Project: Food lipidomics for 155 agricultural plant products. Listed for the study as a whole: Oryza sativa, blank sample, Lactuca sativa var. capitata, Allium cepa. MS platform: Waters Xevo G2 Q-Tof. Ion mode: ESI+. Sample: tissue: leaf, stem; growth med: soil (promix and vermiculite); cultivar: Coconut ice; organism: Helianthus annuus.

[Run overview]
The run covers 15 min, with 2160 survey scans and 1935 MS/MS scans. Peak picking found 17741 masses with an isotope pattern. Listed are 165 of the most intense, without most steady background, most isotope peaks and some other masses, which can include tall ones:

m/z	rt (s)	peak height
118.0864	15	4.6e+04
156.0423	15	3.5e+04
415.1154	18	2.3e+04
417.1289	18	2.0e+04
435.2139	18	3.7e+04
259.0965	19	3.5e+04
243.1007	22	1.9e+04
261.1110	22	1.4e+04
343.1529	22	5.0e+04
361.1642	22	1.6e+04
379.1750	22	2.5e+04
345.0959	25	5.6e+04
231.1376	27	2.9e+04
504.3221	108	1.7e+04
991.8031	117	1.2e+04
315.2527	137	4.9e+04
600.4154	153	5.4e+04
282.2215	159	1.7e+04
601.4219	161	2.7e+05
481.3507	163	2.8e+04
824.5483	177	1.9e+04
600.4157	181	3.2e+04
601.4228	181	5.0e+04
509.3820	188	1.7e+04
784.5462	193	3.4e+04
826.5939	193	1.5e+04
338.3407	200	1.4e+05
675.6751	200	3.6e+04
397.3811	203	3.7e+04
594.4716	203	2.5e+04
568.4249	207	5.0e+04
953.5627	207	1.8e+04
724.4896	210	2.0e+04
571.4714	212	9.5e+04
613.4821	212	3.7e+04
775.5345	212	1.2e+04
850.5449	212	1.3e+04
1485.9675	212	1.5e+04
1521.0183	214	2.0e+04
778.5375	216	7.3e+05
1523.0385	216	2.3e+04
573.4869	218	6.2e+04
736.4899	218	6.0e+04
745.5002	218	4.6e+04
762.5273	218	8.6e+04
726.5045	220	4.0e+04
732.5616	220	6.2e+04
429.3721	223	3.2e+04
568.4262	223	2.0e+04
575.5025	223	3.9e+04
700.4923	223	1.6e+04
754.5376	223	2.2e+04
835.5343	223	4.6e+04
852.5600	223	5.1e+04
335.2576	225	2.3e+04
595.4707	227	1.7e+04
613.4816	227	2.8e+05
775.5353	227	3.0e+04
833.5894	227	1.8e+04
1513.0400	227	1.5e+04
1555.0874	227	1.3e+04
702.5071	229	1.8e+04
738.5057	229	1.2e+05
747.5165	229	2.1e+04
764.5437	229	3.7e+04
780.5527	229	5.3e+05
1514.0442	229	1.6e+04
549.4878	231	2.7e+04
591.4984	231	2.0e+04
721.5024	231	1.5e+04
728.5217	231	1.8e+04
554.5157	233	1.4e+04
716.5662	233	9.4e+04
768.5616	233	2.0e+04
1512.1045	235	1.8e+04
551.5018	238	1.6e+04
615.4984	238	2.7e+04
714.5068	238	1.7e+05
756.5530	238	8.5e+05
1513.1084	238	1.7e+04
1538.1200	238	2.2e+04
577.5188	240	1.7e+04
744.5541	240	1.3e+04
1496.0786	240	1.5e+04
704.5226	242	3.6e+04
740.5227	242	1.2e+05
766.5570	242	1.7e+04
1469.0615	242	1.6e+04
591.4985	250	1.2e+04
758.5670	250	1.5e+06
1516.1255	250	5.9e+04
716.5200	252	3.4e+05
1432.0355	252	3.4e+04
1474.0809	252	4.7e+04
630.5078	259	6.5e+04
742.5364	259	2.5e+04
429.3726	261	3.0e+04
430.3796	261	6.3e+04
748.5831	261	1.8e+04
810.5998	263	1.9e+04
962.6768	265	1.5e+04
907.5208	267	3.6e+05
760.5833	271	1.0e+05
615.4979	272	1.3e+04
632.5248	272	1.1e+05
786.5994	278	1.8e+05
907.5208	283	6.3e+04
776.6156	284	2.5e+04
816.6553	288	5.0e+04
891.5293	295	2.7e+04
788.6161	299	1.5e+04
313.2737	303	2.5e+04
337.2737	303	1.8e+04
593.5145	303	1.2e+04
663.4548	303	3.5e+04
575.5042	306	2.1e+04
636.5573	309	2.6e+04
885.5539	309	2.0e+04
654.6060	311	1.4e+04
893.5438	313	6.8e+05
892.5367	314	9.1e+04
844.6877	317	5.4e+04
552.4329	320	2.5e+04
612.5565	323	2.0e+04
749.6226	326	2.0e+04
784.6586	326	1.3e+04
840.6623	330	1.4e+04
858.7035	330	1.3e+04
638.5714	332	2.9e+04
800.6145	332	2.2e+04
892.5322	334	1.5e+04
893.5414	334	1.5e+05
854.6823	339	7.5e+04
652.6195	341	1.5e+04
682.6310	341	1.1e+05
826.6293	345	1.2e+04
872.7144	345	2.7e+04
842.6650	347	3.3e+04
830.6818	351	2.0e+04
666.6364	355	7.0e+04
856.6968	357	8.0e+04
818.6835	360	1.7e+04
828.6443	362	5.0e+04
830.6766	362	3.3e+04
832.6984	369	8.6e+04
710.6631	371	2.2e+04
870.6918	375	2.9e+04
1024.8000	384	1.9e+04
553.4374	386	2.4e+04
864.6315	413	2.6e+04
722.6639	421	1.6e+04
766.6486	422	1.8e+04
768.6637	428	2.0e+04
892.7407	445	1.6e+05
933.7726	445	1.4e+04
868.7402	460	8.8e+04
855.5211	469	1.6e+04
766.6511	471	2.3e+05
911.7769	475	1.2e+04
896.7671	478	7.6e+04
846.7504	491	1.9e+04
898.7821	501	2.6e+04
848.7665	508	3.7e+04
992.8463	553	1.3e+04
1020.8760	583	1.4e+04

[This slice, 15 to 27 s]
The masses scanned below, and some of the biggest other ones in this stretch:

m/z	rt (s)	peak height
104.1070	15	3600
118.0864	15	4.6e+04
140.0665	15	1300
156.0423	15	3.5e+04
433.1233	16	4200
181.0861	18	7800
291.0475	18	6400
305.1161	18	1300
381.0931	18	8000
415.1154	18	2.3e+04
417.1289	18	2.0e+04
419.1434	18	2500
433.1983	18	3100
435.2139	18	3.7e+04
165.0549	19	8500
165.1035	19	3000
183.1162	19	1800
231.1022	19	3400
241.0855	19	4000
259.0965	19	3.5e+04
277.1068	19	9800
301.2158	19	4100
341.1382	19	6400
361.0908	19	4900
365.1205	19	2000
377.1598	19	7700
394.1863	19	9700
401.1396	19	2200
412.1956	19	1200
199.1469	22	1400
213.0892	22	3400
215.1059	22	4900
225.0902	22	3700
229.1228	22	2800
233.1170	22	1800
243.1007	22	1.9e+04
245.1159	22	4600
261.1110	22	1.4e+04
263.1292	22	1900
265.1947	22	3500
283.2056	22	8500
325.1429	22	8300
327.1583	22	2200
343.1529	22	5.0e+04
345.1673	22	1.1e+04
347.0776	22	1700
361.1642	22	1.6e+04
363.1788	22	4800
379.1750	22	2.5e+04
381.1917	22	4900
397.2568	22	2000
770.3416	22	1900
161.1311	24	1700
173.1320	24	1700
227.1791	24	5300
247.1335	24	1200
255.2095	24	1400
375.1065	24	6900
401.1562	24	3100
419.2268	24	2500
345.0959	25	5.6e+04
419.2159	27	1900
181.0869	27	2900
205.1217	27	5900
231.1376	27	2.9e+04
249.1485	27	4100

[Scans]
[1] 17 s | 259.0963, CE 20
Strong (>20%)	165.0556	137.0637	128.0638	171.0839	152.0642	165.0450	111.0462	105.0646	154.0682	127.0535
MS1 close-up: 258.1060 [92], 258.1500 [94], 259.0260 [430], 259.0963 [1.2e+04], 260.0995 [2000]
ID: Neutral losses: C5H8O4 to 127.0535. Assigned product ions: 165.0556 C9H9O3+, 127.0535 C10H7+. Ion formula probably C15H15O4+. Much of the strong signal is not assigned to this ion.

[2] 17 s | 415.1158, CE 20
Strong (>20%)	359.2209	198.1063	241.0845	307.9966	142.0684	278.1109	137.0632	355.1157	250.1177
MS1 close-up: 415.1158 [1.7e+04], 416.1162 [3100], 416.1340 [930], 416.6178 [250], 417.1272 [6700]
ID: Ion formula probably C20H24KO7+. Another ion of the same compound would help confirm this. Much of the strong signal is not assigned to this ion.

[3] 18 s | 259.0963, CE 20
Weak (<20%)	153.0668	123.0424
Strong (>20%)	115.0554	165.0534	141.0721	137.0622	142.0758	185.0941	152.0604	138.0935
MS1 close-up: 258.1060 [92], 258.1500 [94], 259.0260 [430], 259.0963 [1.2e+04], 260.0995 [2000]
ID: Assigned ions: 185.0941 C13H13O+, 165.0534 C9H9O3+, 123.0424 C7H7O2+, 115.0554 C9H7+. Ion formula probably C15H15O4+.
Ranked candidates for C15H14O4 [M+H]+:
- furacrinic acid, C=C(CC)C(=O)c1cc2cc(C(=O)O)oc2cc1C (0.14)
- something else (0.86)

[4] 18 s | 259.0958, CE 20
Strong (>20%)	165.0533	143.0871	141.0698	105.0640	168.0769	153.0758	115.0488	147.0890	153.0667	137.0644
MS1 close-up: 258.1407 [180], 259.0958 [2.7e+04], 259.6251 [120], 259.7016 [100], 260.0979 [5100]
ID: Ion formula probably C15H15O4+. Much of the strong signal is not assigned to this ion.

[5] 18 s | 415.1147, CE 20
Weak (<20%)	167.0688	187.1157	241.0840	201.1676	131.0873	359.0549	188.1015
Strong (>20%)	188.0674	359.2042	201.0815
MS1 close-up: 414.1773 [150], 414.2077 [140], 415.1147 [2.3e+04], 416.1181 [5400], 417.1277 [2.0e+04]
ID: Ion formula probably C20H24KO7+. Another ion of the same compound would help confirm this.

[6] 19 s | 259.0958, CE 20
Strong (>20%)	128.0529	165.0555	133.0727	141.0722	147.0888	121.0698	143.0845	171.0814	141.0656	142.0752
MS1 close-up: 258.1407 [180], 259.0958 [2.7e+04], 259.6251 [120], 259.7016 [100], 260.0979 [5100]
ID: Ion formula probably C15H15O4+. Much of the strong signal is not assigned to this ion.

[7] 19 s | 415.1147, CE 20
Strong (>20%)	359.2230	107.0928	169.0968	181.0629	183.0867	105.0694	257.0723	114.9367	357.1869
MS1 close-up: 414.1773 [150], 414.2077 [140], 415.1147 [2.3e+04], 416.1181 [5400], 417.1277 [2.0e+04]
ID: Ion formula probably C20H24KO7+. Another ion of the same compound would help confirm this. Much of the strong signal is not assigned to this ion.

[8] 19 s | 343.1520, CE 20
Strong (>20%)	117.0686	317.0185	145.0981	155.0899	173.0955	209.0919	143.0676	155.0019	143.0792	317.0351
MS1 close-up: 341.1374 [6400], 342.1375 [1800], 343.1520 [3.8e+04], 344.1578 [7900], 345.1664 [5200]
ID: Ion formula probably C20H23O5+. Another ion of the same compound would help confirm this. Much of the strong signal is not assigned to this ion.

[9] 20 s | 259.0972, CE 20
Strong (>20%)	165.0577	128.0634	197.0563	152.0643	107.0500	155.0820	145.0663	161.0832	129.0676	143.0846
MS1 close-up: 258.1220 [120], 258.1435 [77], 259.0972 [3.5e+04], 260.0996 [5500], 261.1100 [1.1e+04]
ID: Assigned ions: 145.0663 C10H9O+, 143.0846 C11H11+, 107.0500 C7H7O+. Ion formula probably C15H15O4+. Much of the strong signal is not assigned to this ion.

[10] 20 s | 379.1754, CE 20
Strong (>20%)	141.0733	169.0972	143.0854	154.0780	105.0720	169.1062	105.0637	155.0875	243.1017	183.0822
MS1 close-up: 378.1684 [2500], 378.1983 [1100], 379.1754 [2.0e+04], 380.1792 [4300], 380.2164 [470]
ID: Fragments: 243.1017 C15H15O3+, 183.0822 C13H11O+, 143.0854 C11H11+. Ion C20H27O7+, likely [M+H]+ of C20H26O7; structure open. Much of the strong signal is not assigned to this ion.

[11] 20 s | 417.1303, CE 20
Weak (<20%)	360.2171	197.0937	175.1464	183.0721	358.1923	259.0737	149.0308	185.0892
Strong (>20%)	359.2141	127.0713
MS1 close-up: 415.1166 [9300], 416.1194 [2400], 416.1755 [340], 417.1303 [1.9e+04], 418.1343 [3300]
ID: Ion formula probably C20H26KO7+. Another ion of the same compound would help confirm this. Much of the strong signal is not assigned to this ion.

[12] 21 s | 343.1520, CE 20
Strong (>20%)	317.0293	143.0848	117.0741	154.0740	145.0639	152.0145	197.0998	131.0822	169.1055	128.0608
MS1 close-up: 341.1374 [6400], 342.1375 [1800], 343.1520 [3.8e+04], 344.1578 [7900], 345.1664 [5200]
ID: Assigned product ions: 145.0639 C10H9O+, 143.0848 C11H11+. Ion formula probably C20H23O5+. Much of the strong signal is not assigned to this ion.

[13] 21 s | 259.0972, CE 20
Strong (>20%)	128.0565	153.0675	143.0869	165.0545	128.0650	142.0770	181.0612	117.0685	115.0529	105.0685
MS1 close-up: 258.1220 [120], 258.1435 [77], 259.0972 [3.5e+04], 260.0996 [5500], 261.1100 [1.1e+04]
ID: Fragment formulas: 165.0545 C9H9O3+, 143.0869 C11H11+, 117.0685 C9H9+, 115.0529 C9H7+, 105.0685 C8H9+. Ion formula probably C15H15O4+.

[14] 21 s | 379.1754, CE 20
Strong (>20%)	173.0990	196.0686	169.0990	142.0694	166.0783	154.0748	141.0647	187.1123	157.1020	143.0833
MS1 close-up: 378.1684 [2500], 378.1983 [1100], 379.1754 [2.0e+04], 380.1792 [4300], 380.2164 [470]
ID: Fragment formulas: 187.1123 C13H15O+, 157.1020 C12H13+. Ion formula C20H27O7+; adduct and structure open. Much of the strong signal is not assigned to this ion.

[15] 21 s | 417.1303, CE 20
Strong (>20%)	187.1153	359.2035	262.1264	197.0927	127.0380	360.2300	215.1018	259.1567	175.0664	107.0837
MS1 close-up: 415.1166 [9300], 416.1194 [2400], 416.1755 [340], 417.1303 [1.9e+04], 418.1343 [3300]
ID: Ion formula C20H26KO7+; adduct and structure open. Another ion of the same compound would help confirm this. Much of the strong signal is not assigned to this ion.

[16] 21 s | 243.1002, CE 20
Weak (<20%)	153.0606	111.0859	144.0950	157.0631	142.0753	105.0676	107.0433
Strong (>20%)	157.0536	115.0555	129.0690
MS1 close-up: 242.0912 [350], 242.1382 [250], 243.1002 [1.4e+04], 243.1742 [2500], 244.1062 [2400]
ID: Elutes with scan 10, whose fragments include this mass, so it may be a piece formed before the scan. Going by this scan only: Assigned ions: 157.0631 C11H9O+, 129.0690 C10H9+, 115.0555 C9H7+. Ion formula probably C15H15O3+. Much of the strong signal is not assigned to this ion.

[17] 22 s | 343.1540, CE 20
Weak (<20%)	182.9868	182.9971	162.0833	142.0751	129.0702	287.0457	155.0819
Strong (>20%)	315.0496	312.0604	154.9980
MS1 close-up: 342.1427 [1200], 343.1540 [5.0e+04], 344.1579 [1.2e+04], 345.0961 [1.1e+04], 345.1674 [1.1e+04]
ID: Ion formula C20H23O5+; adduct and structure open. Another ion of the same compound would help confirm this. Much of the strong signal is not assigned to this ion.

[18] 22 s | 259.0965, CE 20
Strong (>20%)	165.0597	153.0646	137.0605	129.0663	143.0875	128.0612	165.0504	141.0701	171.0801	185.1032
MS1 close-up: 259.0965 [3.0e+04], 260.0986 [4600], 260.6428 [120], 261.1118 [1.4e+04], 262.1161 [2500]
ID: Assigned product ions: 141.0701 C11H9+, 137.0605 C8H9O2+. Ion formula probably C15H15O4+. Much of the strong signal is not assigned to this ion.

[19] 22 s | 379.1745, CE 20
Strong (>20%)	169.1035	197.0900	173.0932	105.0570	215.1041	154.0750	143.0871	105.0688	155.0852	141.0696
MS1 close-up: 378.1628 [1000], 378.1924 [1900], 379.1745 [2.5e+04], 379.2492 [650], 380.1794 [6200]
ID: Fragment formulas: 155.0852 C12H11+, 143.0871 C11H11+, 141.0696 C11H9+, 105.0688 C8H9+. Ion C20H27O7+, likely [M+H]+ of C20H26O7; structure open. Much of the strong signal is not assigned to this ion.

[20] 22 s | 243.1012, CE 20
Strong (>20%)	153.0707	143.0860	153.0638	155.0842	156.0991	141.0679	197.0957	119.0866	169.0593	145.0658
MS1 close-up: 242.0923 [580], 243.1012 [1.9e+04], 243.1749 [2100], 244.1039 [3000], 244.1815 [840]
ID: Appears at about the same time as scan 10, which has this ion among its fragments, so it may be a piece formed before the scan. Without that clue: Neutral losses: CH2O2 to 197.0957. Assigned ions: 197.0957 C14H13O+, 155.0842 C12H11+, 153.0707 C12H9+, 145.0658 C10H9O+, 143.0860 C11H11+, 119.0866 C9H11+. Ion formula C15H15O3+; adduct and structure open. Much of the strong signal is not assigned to this ion.

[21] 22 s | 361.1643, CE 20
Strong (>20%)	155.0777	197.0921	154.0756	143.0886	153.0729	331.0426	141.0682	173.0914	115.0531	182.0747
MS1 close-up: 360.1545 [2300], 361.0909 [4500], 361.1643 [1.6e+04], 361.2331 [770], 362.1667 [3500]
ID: Ion formula C20H25O6+; adduct and structure open. Much of the strong signal is not assigned to this ion.

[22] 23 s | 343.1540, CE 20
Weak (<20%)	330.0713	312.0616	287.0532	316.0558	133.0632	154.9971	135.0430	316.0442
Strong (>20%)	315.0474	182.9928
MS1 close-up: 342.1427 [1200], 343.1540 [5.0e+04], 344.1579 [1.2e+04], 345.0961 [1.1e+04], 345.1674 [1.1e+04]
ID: Ion formula C20H23O5+; adduct and structure open. Another ion of the same compound would help confirm this. Much of the strong signal is not assigned to this ion.

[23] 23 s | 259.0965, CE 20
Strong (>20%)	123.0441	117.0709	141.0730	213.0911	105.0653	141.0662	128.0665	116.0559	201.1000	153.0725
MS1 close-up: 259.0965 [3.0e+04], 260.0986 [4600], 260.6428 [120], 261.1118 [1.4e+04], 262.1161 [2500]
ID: Neutral losses: CH2O2 to 213.0911. Fragments: 213.0911 C14H13O2+, 123.0441 C7H7O2+, 117.0709 C9H9+. Ion formula probably C15H15O4+. Much of the strong signal is not assigned to this ion.

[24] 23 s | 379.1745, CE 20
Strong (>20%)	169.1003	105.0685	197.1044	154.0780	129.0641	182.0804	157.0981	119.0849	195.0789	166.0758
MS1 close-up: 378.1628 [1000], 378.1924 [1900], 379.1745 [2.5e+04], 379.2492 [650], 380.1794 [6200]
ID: Fragment formulas: 169.1003 C13H13+, 119.0849 C9H11+, 105.0685 C8H9+. Ion formula C20H27O7+; adduct and structure open.

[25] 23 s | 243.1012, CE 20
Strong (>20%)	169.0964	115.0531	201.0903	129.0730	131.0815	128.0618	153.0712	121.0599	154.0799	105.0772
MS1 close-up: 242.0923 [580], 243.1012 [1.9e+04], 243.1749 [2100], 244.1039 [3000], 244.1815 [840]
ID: Elutes with scan 10, which has this ion among its fragments, so it may be a piece formed before the scan. Without that clue: Neutral losses: C2H2O to 201.0903. Fragments: 201.0903 C13H13O2+, 153.0712 C12H9+, 115.0531 C9H7+. Ion formula C15H15O3+; adduct and structure open. Much of the strong signal is not assigned to this ion.

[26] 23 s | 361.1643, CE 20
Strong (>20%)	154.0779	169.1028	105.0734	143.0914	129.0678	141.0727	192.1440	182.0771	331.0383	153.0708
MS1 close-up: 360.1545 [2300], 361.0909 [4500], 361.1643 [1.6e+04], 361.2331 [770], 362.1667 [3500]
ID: Fragment formulas: 169.1028 C13H13+, 153.0708 C12H9+. Ion formula C20H25O6+; adduct and structure open. Much of the strong signal is not assigned to this ion.

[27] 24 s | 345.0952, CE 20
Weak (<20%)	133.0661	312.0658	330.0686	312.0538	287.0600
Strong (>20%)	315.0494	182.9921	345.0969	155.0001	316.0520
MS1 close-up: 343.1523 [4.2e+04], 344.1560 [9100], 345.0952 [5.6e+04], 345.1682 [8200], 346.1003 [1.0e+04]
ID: Ion C18H17O7+, likely [M+H]+ of C18H16O7; structure open. This scan alone may not settle the call.
Ranked candidates for C18H16O7 [M+H]+:
- Cirsilineol, COc1cc(-c2cc(=O)c3c(O)c(OC)c(OC)cc3o2)ccc1O (0.09)
- Xanthomicrol, COc1c(OC)c(O)c2c(=O)cc(-c3ccc(O)cc3)oc2c1OC (0.08)
- Nevadensin, COc1ccc(-c2cc(=O)c3c(O)c(OC)c(O)c(OC)c3o2)cc1 (0.05)
- something else (0.78)

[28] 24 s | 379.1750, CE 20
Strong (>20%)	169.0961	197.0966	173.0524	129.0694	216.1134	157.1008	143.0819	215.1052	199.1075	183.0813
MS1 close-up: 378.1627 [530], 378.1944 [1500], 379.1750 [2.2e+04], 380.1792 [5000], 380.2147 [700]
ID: Ion C20H27O7+, likely [M+H]+ of C20H26O7; structure open. Much of the strong signal is not assigned to this ion.

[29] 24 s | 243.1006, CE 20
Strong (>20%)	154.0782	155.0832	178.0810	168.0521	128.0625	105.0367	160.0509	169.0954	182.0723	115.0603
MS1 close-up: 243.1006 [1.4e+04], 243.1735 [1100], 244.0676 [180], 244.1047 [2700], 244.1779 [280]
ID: Elutes with scan 10, whose fragments include this mass, so it may be a piece broken off in the ion source. From this scan alone: Ion formula probably C15H15O3+. Much of the strong signal is not assigned to this ion.

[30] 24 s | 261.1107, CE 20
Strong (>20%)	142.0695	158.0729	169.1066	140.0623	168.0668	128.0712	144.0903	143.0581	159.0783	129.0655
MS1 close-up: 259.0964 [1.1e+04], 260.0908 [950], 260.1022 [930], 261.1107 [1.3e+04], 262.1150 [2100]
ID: Ion formula probably C15H17O4+. Another ion of the same compound would help confirm this. Much of the strong signal is not assigned to this ion.

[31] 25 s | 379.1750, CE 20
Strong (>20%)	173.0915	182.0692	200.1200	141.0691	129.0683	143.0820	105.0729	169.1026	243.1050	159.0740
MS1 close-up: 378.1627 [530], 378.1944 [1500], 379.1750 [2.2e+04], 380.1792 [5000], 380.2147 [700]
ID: Ion formula probably C20H27O7+. Another ion of the same compound would help confirm this. Much of the strong signal is not assigned to this ion.

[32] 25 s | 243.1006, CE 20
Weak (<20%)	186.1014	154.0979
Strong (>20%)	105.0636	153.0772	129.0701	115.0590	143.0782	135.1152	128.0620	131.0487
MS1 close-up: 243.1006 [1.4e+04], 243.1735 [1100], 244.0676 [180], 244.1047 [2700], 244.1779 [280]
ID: Comes out with scan 10, whose fragments include this mass, so it may be a piece broken off in the ion source. Going by this scan only: Fragment formulas: 131.0487 C9H7O+, 129.0701 C10H9+. Ion formula probably C15H15O3+. Much of the strong signal is not assigned to this ion.

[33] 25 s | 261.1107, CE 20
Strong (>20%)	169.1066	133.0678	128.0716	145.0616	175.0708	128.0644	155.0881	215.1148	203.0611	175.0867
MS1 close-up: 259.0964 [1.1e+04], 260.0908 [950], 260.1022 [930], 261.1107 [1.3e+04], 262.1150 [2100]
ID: Ion formula probably C15H17O4+. Much of the strong signal is not assigned to this ion.

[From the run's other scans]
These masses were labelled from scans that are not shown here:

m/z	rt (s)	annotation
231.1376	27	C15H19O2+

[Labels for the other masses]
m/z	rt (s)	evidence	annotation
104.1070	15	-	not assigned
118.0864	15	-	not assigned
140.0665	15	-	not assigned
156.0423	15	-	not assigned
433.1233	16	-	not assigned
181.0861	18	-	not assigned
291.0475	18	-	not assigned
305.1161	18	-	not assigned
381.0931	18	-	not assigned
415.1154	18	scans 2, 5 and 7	tentatively C20H24KO7+ (the spectrum may be mixed)
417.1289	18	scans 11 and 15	tentatively C20H26KO7+ (the spectrum may be mixed)
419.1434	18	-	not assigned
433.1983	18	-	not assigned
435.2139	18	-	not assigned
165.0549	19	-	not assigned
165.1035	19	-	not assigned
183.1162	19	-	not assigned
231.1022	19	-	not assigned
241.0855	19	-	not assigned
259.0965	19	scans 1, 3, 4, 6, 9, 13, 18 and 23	tentatively C15H15O4+ (the spectrum may be mixed)
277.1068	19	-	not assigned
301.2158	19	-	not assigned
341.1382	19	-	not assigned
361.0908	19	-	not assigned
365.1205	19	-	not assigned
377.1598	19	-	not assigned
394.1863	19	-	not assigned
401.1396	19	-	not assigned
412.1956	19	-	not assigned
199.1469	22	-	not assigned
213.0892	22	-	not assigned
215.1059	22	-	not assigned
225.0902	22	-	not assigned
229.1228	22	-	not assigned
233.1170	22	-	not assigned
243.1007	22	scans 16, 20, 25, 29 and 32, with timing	C15H15O3+, probably an in-source fragment of the molecule that gives 379.1750 (C20H26O7)
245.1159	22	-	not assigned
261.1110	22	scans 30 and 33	tentatively C15H17O4+ (the spectrum may be mixed)
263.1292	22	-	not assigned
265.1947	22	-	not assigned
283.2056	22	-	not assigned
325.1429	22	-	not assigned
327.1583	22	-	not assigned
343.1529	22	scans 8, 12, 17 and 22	tentatively C20H23O5+ (the spectrum may be mixed)
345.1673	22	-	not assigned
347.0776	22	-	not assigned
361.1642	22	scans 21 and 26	probably C20H25O6+ (the spectrum may be mixed)
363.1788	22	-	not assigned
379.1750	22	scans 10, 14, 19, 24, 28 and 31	probably C20H26O7 [M+H]+ (the spectrum may be mixed)
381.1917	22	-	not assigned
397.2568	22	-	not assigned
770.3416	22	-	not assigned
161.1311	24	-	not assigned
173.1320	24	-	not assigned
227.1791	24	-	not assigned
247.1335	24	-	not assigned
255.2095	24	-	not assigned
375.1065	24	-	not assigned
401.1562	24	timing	probably [M+Na]+ of the molecule that gives 379.1750 (C20H26O7)
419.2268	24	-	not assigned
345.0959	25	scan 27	probably C18H16O7 [M+H]+
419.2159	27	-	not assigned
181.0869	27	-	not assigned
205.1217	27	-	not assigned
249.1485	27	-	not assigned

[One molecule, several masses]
- At 22 s, 3 masses probably come from one molecule, C20H26O7: 379.1750 [M+H]+, 401.1562 [M+Na]+ and 243.1007 fragment.